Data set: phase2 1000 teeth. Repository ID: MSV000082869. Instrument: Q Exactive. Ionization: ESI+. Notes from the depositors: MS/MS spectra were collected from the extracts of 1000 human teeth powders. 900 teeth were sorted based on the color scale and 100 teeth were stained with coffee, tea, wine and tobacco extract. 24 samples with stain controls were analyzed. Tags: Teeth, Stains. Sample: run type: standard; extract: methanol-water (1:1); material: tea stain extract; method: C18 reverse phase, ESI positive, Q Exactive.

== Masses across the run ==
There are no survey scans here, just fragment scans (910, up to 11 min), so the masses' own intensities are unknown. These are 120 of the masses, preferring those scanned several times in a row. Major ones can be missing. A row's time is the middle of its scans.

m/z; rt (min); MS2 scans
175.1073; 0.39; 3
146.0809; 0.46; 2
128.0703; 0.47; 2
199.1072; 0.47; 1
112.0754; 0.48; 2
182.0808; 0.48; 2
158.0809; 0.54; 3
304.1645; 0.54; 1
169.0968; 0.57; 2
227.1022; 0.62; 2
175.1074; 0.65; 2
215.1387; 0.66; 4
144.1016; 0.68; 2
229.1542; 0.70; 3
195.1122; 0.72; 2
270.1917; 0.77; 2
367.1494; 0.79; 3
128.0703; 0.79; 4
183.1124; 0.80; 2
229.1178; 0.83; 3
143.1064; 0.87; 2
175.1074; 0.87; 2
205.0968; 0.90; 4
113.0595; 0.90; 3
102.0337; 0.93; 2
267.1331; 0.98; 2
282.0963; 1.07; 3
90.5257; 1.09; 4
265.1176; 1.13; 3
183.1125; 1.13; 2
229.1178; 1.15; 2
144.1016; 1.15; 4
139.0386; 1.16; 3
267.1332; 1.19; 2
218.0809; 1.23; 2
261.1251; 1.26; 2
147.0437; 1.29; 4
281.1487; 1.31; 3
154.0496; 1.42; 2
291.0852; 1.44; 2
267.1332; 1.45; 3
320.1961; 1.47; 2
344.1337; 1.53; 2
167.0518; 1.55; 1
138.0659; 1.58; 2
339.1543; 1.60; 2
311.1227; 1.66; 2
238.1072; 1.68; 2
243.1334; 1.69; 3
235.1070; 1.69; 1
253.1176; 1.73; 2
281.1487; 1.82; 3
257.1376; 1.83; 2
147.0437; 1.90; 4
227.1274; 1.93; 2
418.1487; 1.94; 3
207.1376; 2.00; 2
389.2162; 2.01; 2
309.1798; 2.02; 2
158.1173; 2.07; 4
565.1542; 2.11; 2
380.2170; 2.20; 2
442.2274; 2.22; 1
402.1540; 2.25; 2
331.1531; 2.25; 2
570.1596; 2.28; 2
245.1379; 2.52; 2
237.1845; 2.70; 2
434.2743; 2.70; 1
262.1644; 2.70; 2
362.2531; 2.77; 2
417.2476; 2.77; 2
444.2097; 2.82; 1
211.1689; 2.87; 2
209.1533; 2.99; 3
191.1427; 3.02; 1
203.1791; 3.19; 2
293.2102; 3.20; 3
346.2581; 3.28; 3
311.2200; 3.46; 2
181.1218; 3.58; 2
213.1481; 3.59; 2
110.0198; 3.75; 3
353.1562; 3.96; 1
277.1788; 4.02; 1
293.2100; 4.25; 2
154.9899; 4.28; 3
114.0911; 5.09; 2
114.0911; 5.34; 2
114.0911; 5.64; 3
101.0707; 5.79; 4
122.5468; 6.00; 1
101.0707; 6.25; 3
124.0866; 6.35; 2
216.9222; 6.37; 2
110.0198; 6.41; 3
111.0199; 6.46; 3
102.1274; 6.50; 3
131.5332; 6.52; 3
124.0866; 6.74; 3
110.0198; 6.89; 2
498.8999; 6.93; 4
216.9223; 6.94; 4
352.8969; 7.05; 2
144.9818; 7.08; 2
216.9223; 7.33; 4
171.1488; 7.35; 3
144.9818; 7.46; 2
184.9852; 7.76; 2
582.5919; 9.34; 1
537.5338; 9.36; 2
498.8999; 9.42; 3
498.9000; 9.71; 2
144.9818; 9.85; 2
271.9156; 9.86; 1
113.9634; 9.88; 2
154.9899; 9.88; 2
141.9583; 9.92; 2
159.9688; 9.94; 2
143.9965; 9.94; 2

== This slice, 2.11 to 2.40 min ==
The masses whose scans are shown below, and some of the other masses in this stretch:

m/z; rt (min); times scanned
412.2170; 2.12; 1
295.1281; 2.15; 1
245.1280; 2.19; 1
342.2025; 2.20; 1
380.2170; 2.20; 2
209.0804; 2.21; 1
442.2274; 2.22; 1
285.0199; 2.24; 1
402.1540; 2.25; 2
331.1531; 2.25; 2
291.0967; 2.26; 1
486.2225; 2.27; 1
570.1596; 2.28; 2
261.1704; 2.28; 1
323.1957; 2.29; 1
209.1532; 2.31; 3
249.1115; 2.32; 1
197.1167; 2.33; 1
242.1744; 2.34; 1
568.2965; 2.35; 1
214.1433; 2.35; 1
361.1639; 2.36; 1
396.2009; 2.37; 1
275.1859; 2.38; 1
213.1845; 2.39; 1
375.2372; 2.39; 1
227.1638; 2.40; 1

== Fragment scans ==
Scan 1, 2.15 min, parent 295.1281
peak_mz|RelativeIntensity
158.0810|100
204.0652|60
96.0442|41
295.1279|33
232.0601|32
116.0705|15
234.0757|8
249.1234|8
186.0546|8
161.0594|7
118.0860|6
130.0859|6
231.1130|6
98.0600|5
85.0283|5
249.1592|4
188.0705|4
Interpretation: Ion formula C14H19N2O5+; adduct and structure open. (p = 0.98).
Peaks: m/z 85.0283 C4H5O2+; m/z 96.0442 C5H6NO+; m/z 98.0600 C5H8NO+; m/z 116.0705 C5H10NO2+; m/z 118.0860 C5H12NO2+; m/z 130.0859 C6H12NO2+; m/z 158.0810 C7H12NO3+; m/z 161.0594 C10H9O2+; m/z 186.0546 C11H8NO2+; m/z 188.0705 C11H10NO2+; m/z 204.0652 C11H10NO3+; m/z 231.1130 C13H15N2O2+; m/z 232.0601 C12H10NO4+; m/z 234.0757 C12H12NO4+; m/z 249.1234 C13H17N2O3+; m/z 295.1279 precursor

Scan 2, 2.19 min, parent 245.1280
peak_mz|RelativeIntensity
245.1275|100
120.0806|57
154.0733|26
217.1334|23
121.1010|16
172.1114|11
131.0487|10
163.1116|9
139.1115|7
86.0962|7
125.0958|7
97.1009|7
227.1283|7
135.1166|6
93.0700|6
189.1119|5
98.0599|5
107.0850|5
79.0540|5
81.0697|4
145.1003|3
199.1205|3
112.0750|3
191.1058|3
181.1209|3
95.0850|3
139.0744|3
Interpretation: Ion formula C14H17N2O2+; adduct and structure open. (p = 1.00).
Peaks: m/z 79.0540 C6H7+; m/z 81.0697 C6H9+; m/z 86.0962 C5H12N+; m/z 93.0700 C7H9+; m/z 95.0850 C7H11+; m/z 97.1009 C7H13+; m/z 98.0599 C5H8NO+; m/z 107.0850 C8H11+; m/z 112.0750 C6H10NO+; m/z 120.0806 C8H10N+; m/z 121.1010 C9H13+; m/z 125.0958 C8H13O+; m/z 131.0487 C9H7O+; m/z 135.1166 C10H15+; m/z 139.0744 C8H11O2+; m/z 145.1003 C11H13+; m/z 154.0733 C7H10N2O2+•; m/z 163.1116 C11H15O+; m/z 172.1114 C12H14N+; m/z 191.1058 C12H15O2+; m/z 217.1334 C13H17N2O+; m/z 245.1275 precursor

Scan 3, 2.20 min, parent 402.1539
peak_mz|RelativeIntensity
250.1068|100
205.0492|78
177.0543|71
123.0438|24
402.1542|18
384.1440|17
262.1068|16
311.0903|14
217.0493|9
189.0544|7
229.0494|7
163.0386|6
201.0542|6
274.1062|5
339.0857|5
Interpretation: [M+H]+ of Puerins I-IV (C21H23NO7); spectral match. c12c(O)cc(O)c(C3CCC(=O)N3CC)c1OC(c1ccc(O)c(O)c1)C(O)C2 Stereochemistry is not determined.
Peaks: m/z 123.0438 C7H7O2+; m/z 163.0386 C9H7O3+; m/z 177.0543 C10H9O3+; m/z 189.0544 C11H9O3+; m/z 205.0492 C11H9O4+; m/z 250.1068 C13H16NO4+; m/z 262.1068 C14H16NO4+; m/z 274.1062 C15H16NO4+; m/z 311.0903 C18H15O5+; m/z 384.1440 C21H22NO6+; m/z 402.1542 precursor

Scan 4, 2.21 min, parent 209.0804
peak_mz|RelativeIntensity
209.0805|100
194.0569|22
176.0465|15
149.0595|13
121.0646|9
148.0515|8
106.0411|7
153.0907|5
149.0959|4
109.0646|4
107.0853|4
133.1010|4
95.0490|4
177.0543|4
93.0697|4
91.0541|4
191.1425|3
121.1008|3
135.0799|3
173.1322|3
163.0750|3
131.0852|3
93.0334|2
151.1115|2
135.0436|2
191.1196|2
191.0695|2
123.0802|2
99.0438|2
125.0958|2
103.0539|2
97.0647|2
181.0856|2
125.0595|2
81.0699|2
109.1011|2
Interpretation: Ion formula C11H13O4+; adduct and structure open. (p = 1.00).
Peaks: m/z 81.0699 C6H9+; m/z 91.0541 C7H7+; m/z 93.0334 C6H5O+; m/z 93.0697 C7H9+; m/z 95.0490 C6H7O+; m/z 97.0647 C6H9O+; m/z 99.0438 C5H7O2+; m/z 103.0539 C8H7+; m/z 106.0411 C7H6O+•; m/z 107.0853 C8H11+; m/z 109.0646 C7H9O+; m/z 109.1011 C8H13+; m/z 121.0646 C8H9O+; m/z 121.1008 C9H13+; m/z 123.0802 C8H11O+; m/z 125.0595 C7H9O2+; m/z 125.0958 C8H13O+; m/z 131.0852 C10H11+; m/z 135.0436 C8H7O2+; m/z 135.0799 C9H11O+; m/z 148.0515 C9H8O2+•; m/z 149.0595 C9H9O2+; m/z 153.0907 C9H13O2+; m/z 163.0750 C10H11O2+; m/z 176.0465 C10H8O3+•; m/z 177.0543 C10H9O3+; m/z 181.0856 C10H13O3+; m/z 191.0695 C11H11O3+; m/z 194.0569 C10H10O4+•; m/z 209.0805 precursor

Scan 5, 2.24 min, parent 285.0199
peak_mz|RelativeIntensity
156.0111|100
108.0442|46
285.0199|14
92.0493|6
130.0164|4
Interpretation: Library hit: Sulfachloropyridazine; C10H9ClN4O2S; [M+H]+; Nc1ccc(S(=O)(=O)Nc2ccc(Cl)nn2)cc1.
Peaks: m/z 92.0493 C6H6N+ from *c1ccc(N)cc1; m/z 108.0442 C6H6NO+; m/z 130.0164 C4H5ClN3+ from *Nc1ccc(Cl)nn1; m/z 156.0111 C6H6NO2S+ from *S(=O)(=O)c1ccc(N)cc1; m/z 285.0199 precursor

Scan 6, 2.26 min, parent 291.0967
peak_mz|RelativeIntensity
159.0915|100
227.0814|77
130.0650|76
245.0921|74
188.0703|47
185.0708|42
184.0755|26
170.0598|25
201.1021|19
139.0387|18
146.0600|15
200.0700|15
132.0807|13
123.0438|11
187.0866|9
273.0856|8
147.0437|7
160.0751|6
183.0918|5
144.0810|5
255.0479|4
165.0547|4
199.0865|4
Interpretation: Tentatively Malonyltryptophan, O=C(O)CC(=O)NC(Cc1c[nH]c2ccccc12)C(=O)O (C14H14N2O5, [M+H]+). (p = 0.68).
Possible structures for C14H14N2O5 [M+H]+ (probability): Malonyltryptophan, O=C(O)CC(=O)NC(Cc1c[nH]c2ccccc12)C(=O)O 0.68; none of these 0.32
Peaks: m/z 123.0438 C7H7O2+; m/z 130.0650 C9H8N+; m/z 132.0807 C9H10N+; m/z 139.0387 C7H7O3+; m/z 144.0810 C10H10N+; m/z 146.0600 C9H8NO+; m/z 147.0437 C9H7O2+; m/z 159.0915 C10H11N2+; m/z 160.0751 C10H10NO+; m/z 165.0547 C9H9O3+; m/z 170.0598 C11H8NO+; m/z 183.0918 C12H11N2+; m/z 184.0755 C12H10NO+; m/z 185.0708 C11H9N2O+; m/z 187.0866 C11H11N2O+; m/z 188.0703 C11H10NO2+; m/z 199.0865 C12H11N2O+; m/z 200.0700 C12H10NO2+; m/z 201.1021 C12H13N2O+; m/z 227.0814 C13H11N2O2+; m/z 245.0921 C13H13N2O3+; m/z 273.0856 C14H13N2O4+

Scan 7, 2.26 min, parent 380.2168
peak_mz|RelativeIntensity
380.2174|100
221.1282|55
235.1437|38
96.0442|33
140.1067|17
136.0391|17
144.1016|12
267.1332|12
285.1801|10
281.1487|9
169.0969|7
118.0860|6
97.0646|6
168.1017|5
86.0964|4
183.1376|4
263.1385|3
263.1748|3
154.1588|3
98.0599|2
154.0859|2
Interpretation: Best ion formula, uncertain: C19H30N3O5+. This scan alone may not settle the call. (p = 0.83).
Peaks: m/z 86.0964 C5H12N+; m/z 96.0442 C5H6NO+; m/z 97.0646 C6H9O+; m/z 98.0599 C5H8NO+; m/z 118.0860 C5H12NO2+; m/z 136.0391 C7H6NO2+; m/z 140.1067 C8H14NO+; m/z 144.1016 C7H14NO2+; m/z 154.0859 C8H12NO2+; m/z 154.1588 C10H20N+; m/z 168.1017 C9H14NO2+; m/z 169.0969 C8H13N2O2+; m/z 183.1376 C11H19O2+; m/z 221.1282 C12H17N2O2+; m/z 235.1437 C13H19N2O2+; m/z 263.1385 C14H19N2O3+; m/z 263.1748 C15H23N2O2+; m/z 267.1332 C13H19N2O4+; m/z 281.1487 C14H21N2O4+; m/z 285.1801 C14H25N2O4+; m/z 380.2174 precursor

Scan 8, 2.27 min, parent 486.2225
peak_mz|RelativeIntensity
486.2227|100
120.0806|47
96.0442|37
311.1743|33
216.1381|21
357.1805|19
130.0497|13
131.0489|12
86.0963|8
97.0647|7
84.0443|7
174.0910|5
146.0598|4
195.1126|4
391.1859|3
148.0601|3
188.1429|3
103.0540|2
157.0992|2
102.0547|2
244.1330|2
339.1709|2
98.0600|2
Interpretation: Losses from the precursor: C5H7NO3 to 357.1805. Fragments with one fitting formula: 148.0601 C5H10NO4+, 130.0497 C5H8NO3+, 120.0806 C8H10N+, 103.0540 C8H7+, 97.0647 C6H9O+, 96.0442 C5H6NO+, 86.0963 C5H12N+, 84.0443 C4H6NO+. Tentative formulas, best first: C25H32N3O7+, score 0.48. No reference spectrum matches.

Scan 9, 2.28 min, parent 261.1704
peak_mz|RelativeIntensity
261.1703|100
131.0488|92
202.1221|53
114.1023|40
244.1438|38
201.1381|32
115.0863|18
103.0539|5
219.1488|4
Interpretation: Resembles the [M+H]+ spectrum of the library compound (C=CC(=O)NCCCCN=C(N)N, m/z 185.1397); the precursor differs by +C6H4. (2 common, 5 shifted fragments) So [M+H]+ of C14H20N4O. Treat the relationship as a lead only.
Peaks: m/z 114.1023 C5H12N3+; m/z 115.0863 C5H11N2O+; m/z 131.0488 C9H7O+; m/z 201.1381 C13H17N2+; m/z 202.1221 C13H16NO+; m/z 219.1488 C13H19N2O+; m/z 244.1438 C14H18N3O+; m/z 261.1703 precursor

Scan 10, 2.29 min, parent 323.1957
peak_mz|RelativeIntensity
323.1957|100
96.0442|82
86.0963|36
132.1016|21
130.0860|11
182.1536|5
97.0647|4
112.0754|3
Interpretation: Ion formula C17H27N2O4+; adduct and structure open. (p = 0.98).
Peaks: m/z 86.0963 C5H12N+; m/z 96.0442 C5H6NO+; m/z 97.0647 C6H9O+; m/z 112.0754 C6H10NO+; m/z 130.0860 C6H12NO2+; m/z 132.1016 C6H14NO2+; m/z 182.1536 C11H20NO+; m/z 323.1957 precursor

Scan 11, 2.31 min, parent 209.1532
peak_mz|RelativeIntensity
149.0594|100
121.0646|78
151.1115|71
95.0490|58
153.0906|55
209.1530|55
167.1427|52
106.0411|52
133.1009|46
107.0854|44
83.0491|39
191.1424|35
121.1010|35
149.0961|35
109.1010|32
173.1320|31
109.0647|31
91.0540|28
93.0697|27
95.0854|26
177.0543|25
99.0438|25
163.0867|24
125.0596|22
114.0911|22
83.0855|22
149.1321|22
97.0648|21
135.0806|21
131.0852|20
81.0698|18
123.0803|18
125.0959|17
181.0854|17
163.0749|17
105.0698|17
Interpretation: Likely formula C13H20O2 ([M+H]+, ion C13H21O2+). (p = 0.82).
Peaks: m/z 81.0698 C6H9+; m/z 83.0491 C5H7O+; m/z 83.0855 C6H11+; m/z 91.0540 C7H7+; m/z 93.0697 C7H9+; m/z 95.0490 C6H7O+; m/z 95.0854 C7H11+; m/z 97.0648 C6H9O+; m/z 99.0438 C5H7O2+; m/z 105.0698 C8H9+; m/z 106.0411 C7H6O+•; m/z 107.0854 C8H11+; m/z 109.0647 C7H9O+; m/z 109.1010 C8H13+; m/z 121.0646 C8H9O+; m/z 121.1010 C9H13+; m/z 123.0803 C8H11O+; m/z 125.0596 C7H9O2+; m/z 125.0959 C8H13O+; m/z 131.0852 C10H11+; m/z 133.1009 C10H13+; m/z 135.0806 C9H11O+; m/z 149.0961 C10H13O+; m/z 149.1321 C11H17+; m/z 151.1115 C10H15O+; m/z 153.0906 C9H13O2+; m/z 167.1427 C11H19O+; m/z 173.1320 C13H17+; m/z 191.1424 C13H19O+; m/z 209.1530 precursor

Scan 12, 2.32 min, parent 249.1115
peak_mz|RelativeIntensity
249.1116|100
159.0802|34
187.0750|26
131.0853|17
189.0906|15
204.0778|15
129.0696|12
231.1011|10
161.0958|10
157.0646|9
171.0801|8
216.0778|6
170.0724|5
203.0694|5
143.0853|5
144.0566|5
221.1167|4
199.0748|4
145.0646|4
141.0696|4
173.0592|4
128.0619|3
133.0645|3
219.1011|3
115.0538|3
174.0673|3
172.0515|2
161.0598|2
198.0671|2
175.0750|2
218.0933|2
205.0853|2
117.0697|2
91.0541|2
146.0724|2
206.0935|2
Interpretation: Ion formula C14H17O4+; adduct and structure open. (p = 1.00).
Peaks: m/z 91.0541 C7H7+; m/z 115.0538 C9H7+; m/z 117.0697 C9H9+; m/z 128.0619 C10H8+•; m/z 129.0696 C10H9+; m/z 131.0853 C10H11+; m/z 133.0645 C9H9O+; m/z 141.0696 C11H9+; m/z 143.0853 C11H11+; m/z 144.0566 C10H8O+•; m/z 145.0646 C10H9O+; m/z 157.0646 C11H9O+; m/z 159.0802 C11H11O+; m/z 161.0598 C10H9O2+; m/z 161.0958 C11H13O+; m/z 170.0724 C12H10O+•; m/z 171.0801 C12H11O+; m/z 173.0592 C11H9O2+; m/z 175.0750 C11H11O2+; m/z 187.0750 C12H11O2+; m/z 189.0906 C12H13O2+; m/z 199.0748 C13H11O2+; m/z 203.0694 C12H11O3+; m/z 204.0778 C12H12O3+•; m/z 205.0853 C12H13O3+; m/z 216.0778 C13H12O3+•; m/z 219.1011 C13H15O3+; m/z 221.1167 C13H17O3+; m/z 231.1011 C14H15O3+; m/z 249.1116 precursor

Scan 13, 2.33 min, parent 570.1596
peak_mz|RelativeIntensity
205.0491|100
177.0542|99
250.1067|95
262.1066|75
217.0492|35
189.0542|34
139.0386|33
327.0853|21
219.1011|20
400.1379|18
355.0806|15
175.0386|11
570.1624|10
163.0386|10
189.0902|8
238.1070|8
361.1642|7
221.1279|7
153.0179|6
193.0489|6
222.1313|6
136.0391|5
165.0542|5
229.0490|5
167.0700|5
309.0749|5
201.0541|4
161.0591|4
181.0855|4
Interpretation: C28H27NO12, [M+H]+: Purines V-VIII gallate or an isomer (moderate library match). CCN1C(=O)CCC1c1c(O)cc(O)c2c1OC(c1cc(O)c(O)c(O)c1)C(OC(=O)c1cc(O)c(O)c(O)c1)C2.
Peaks: m/z 139.0386 C7H7O3+; m/z 153.0179 C7H5O4+; m/z 161.0591 C10H9O2+; m/z 163.0386 C9H7O3+; m/z 165.0542 C9H9O3+; m/z 175.0386 C10H7O3+; m/z 177.0542 C10H9O3+; m/z 189.0542 C11H9O3+; m/z 193.0489 C10H9O4+; m/z 201.0541 C12H9O3+; m/z 205.0491 C11H9O4+; m/z 217.0492 C12H9O4+; m/z 238.1070 C12H16NO4+; m/z 250.1067 C13H16NO4+; m/z 262.1066 C14H16NO4+; m/z 309.0749 C18H13O5+; m/z 327.0853 C18H15O6+; m/z 355.0806 C19H15O7+; m/z 400.1379 C21H22NO7+; m/z 570.1624 precursor

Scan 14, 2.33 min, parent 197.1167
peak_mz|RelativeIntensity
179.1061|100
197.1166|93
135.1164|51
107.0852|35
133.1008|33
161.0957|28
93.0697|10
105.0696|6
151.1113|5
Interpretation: [M+H]+ of Loliolide (C11H16O3); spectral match. CC1(C)CC(O)CC2(C)OC(=O)C=C12.
Peaks: m/z 93.0697 C7H9+; m/z 105.0696 C8H9+; m/z 107.0852 C8H11+; m/z 133.1008 C10H13+; m/z 135.1164 C10H15+; m/z 151.1113 C10H15O+; m/z 161.0957 C11H13O+; m/z 179.1061 C11H15O2+; m/z 197.1166 precursor

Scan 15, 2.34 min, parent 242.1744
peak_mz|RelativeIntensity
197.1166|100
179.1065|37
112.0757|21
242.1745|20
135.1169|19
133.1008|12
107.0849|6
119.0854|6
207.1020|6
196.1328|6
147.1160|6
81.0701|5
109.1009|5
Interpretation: Ion formula C13H24NO3+; adduct and structure open. (p = 1.00).
Peaks: m/z 81.0701 C6H9+; m/z 107.0849 C8H11+; m/z 109.1009 C8H13+; m/z 119.0854 C9H11+; m/z 133.1008 C10H13+; m/z 135.1169 C10H15+; m/z 147.1160 C11H15+; m/z 179.1065 C11H15O2+; m/z 196.1328 C11H18NO2+; m/z 197.1166 C11H17O3+; m/z 242.1745 precursor

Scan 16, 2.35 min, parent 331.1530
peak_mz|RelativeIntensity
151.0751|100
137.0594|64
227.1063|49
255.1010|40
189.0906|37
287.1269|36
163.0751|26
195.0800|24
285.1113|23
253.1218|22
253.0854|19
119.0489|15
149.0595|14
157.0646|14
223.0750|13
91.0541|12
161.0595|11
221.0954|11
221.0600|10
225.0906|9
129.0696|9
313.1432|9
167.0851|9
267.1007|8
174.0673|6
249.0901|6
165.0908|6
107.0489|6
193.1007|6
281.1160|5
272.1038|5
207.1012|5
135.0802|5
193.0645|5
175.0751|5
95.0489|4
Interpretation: Ion formula C19H23O5+; adduct and structure open. (p = 1.00).
Peaks: m/z 91.0541 C7H7+; m/z 95.0489 C6H7O+; m/z 107.0489 C7H7O+; m/z 119.0489 C8H7O+; m/z 129.0696 C10H9+; m/z 135.0802 C9H11O+; m/z 137.0594 C8H9O2+; m/z 149.0595 C9H9O2+; m/z 151.0751 C9H11O2+; m/z 157.0646 C11H9O+; m/z 161.0595 C10H9O2+; m/z 163.0751 C10H11O2+; m/z 165.0908 C10H13O2+; m/z 167.0851 C13H11+; m/z 175.0751 C11H11O2+; m/z 189.0906 C12H13O2+; m/z 193.1007 C15H13+; m/z 195.0800 C14H11O+; m/z 207.1012 C12H15O3+; m/z 221.0954 C16H13O+; m/z 225.0906 C15H13O2+; m/z 227.1063 C15H15O2+; m/z 249.0901 C17H13O2+; m/z 253.0854 C16H13O3+; m/z 253.1218 C17H17O2+; m/z 255.1010 C16H15O3+; m/z 267.1007 C17H15O3+; m/z 281.1160 C18H17O3+; m/z 285.1113 C17H17O4+; m/z 287.1269 C17H19O4+; m/z 313.1432 C19H21O4+

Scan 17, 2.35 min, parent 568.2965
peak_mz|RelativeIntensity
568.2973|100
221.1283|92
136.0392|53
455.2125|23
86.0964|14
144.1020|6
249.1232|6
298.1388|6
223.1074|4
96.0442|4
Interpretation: Fragments with one fitting formula: 144.1020 C7H14NO2+, 86.0964 C5H12N+. No formula scored well. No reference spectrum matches.

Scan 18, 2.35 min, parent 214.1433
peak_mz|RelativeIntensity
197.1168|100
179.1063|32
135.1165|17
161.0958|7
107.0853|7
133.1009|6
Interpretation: Comes out with scan 14, and the two masses fit one molecule, C11H16O3, as [M+H]+ there and [M+NH4]+ here. Likely Loliolide, CC1(C)CC(O)CC2(C)OC(=O)C=C12 (C11H16O3, [M+NH4]+). (p = 0.77).
Possible structures for C11H16O3 [M+NH4]+ (probability): Loliolide, CC1(C)CC(O)CC2(C)OC(=O)C=C12 0.77; 8-hydroxy-5,5-dimethyl-4-oxatricyclo[5.2.1.02,6]decan-3-one, CC1(C)OC(=O)C2C3CC(O)C(C3)C21 0.07; none of these 0.16
Peaks: m/z 107.0853 C8H11+; m/z 133.1009 C10H13+; m/z 135.1165 C10H15+; m/z 161.0958 C11H13O+; m/z 179.1063 C11H15O2+; m/z 197.1168 C11H17O3+

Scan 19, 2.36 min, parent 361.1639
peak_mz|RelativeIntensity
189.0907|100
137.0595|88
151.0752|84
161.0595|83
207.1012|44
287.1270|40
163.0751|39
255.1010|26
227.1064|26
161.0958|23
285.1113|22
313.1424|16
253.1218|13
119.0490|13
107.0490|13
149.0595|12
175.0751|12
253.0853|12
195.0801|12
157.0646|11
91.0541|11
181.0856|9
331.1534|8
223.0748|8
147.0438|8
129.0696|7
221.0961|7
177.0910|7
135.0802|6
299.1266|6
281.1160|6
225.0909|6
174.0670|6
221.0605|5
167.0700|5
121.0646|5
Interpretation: Ion formula C20H25O6+; adduct and structure open. (p = 1.00).
Peaks: m/z 91.0541 C7H7+; m/z 107.0490 C7H7O+; m/z 119.0490 C8H7O+; m/z 121.0646 C8H9O+; m/z 129.0696 C10H9+; m/z 135.0802 C9H11O+; m/z 137.0595 C8H9O2+; m/z 147.0438 C9H7O2+; m/z 149.0595 C9H9O2+; m/z 151.0752 C9H11O2+; m/z 157.0646 C11H9O+; m/z 161.0595 C10H9O2+; m/z 161.0958 C11H13O+; m/z 163.0751 C10H11O2+; m/z 167.0700 C9H11O3+; m/z 175.0751 C11H11O2+; m/z 177.0910 C11H13O2+; m/z 181.0856 C10H13O3+; m/z 189.0907 C12H13O2+; m/z 195.0801 C14H11O+; m/z 207.1012 C12H15O3+; m/z 225.0909 C15H13O2+; m/z 227.1064 C15H15O2+; m/z 253.1218 C17H17O2+; m/z 255.1010 C16H15O3+; m/z 281.1160 C18H17O3+; m/z 285.1113 C17H17O4+; m/z 287.1270 C17H19O4+; m/z 299.1266 C18H19O4+; m/z 313.1424 C19H21O4+; m/z 331.1534 C19H23O5+

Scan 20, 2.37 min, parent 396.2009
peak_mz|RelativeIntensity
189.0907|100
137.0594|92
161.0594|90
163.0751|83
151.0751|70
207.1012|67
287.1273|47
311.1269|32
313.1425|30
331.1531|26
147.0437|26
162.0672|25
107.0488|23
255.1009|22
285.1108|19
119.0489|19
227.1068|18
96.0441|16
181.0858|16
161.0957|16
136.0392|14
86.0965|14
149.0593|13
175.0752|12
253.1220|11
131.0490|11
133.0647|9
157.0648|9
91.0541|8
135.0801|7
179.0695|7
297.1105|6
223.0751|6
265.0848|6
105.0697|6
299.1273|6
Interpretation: Likely 4,7,9,9'-Tetrahydroxy-3,3'-dimethoxy-8-O-4'-neolignan, COc1cc(C(O)C(CO)Oc2ccc(CCCO)cc2OC)ccc1O (C20H26O7, [M+NH4]+). (p = 0.72).
Possible structures for C20H26O7 [M+NH4]+ (probability): 4,7,9,9'-Tetrahydroxy-3,3'-dimethoxy-8-O-4'-neolignan, COc1cc(C(O)C(CO)Oc2ccc(CCCO)cc2OC)ccc1O 0.72; none of these 0.28
Peaks: m/z 91.0541 C7H7+ benzyl/tropylium; m/z 105.0697 C8H9+; m/z 107.0488 C7H7O+ hydroxybenzyl; m/z 119.0489 C8H7O+; m/z 131.0490 C9H7O+; m/z 133.0647 C9H9O+; m/z 135.0801 C9H11O+; m/z 137.0594 C8H9O2+; m/z 147.0437 C9H7O2+; m/z 149.0593 C9H9O2+; m/z 151.0751 C9H11O2+; m/z 157.0648 C11H9O+; m/z 161.0594 C10H9O2+; m/z 161.0957 C11H13O+; m/z 162.0672 C10H10O2+•; m/z 163.0751 C10H11O2+; m/z 175.0752 C11H11O2+; m/z 179.0695 C10H11O3+; m/z 181.0858 C10H13O3+ from *Oc1ccc(CCCO)cc1OC; m/z 189.0907 C12H13O2+; m/z 207.1012 C12H15O3+; m/z 253.1220 C17H17O2+; m/z 265.0848 C17H13O3+; m/z 285.1108 C17H17O4+; m/z 287.1273 C17H19O4+; m/z 297.1105 C18H17O4+; m/z 299.1273 C18H19O4+; m/z 311.1269 C19H19O4+; m/z 313.1425 C19H21O4+; m/z 331.1531 C19H23O5+

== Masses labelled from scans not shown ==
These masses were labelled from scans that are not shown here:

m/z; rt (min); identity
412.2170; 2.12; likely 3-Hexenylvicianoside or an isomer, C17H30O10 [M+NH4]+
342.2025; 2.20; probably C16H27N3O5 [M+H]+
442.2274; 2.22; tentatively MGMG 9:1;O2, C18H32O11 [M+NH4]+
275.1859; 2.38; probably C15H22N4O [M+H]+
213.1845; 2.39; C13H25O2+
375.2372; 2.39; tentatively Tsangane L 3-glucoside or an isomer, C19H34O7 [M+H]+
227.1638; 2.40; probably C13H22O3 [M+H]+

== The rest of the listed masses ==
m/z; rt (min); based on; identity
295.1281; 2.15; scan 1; C14H19N2O5+
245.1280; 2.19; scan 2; C14H17N2O2+
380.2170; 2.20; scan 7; tentatively C19H30N3O5+
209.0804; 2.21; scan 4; C11H13O4+
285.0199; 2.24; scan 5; putatively Sulfachloropyridazine, C10H9ClN4O2S [M+H]+, often an added standard
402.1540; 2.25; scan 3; putatively Puerins I-IV, C21H23NO7 [M+H]+
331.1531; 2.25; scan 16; C19H23O5+
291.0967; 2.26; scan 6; tentatively Malonyltryptophan, C14H14N2O5 [M+H]+
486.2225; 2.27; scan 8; no label
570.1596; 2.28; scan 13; tentatively Purines V-VIII gallate or an isomer, C28H27NO12 [M+H]+
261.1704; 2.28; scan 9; probably C14H20N4O [M+H]+
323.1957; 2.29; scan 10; C17H27N2O4+
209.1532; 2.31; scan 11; probably C13H20O2 [M+H]+
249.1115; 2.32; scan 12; C14H17O4+
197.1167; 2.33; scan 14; putatively Loliolide, C11H16O3 [M+H]+
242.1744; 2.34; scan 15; C13H24NO3+
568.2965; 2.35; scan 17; no label
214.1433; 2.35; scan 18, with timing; probably [M+NH4]+ of the molecule that gives 197.1167 (putatively Loliolide)
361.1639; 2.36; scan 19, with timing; probably [M+H-H2O]+ of the molecule that gives 396.2009 (C20H26O7)
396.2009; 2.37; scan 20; likely 4,7,9,9'-Tetrahydroxy-3,3'-dimethoxy-8-O-4'-neolignan, C20H26O7 [M+NH4]+

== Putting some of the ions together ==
- At 2.33 min, 2 masses probably come from one molecule, putatively Loliolide (C11H16O3): 197.1167 [M+H]+ and 214.1433 [M+NH4]+.
- At 2.37 min, 2 masses probably come from one molecule, likely 4,7,9,9'-Tetrahydroxy-3,3'-dimethoxy-8-O-4'-neolignan (C20H26O7): 396.2009 [M+NH4]+ and 361.1639 [M+H-H2O]+.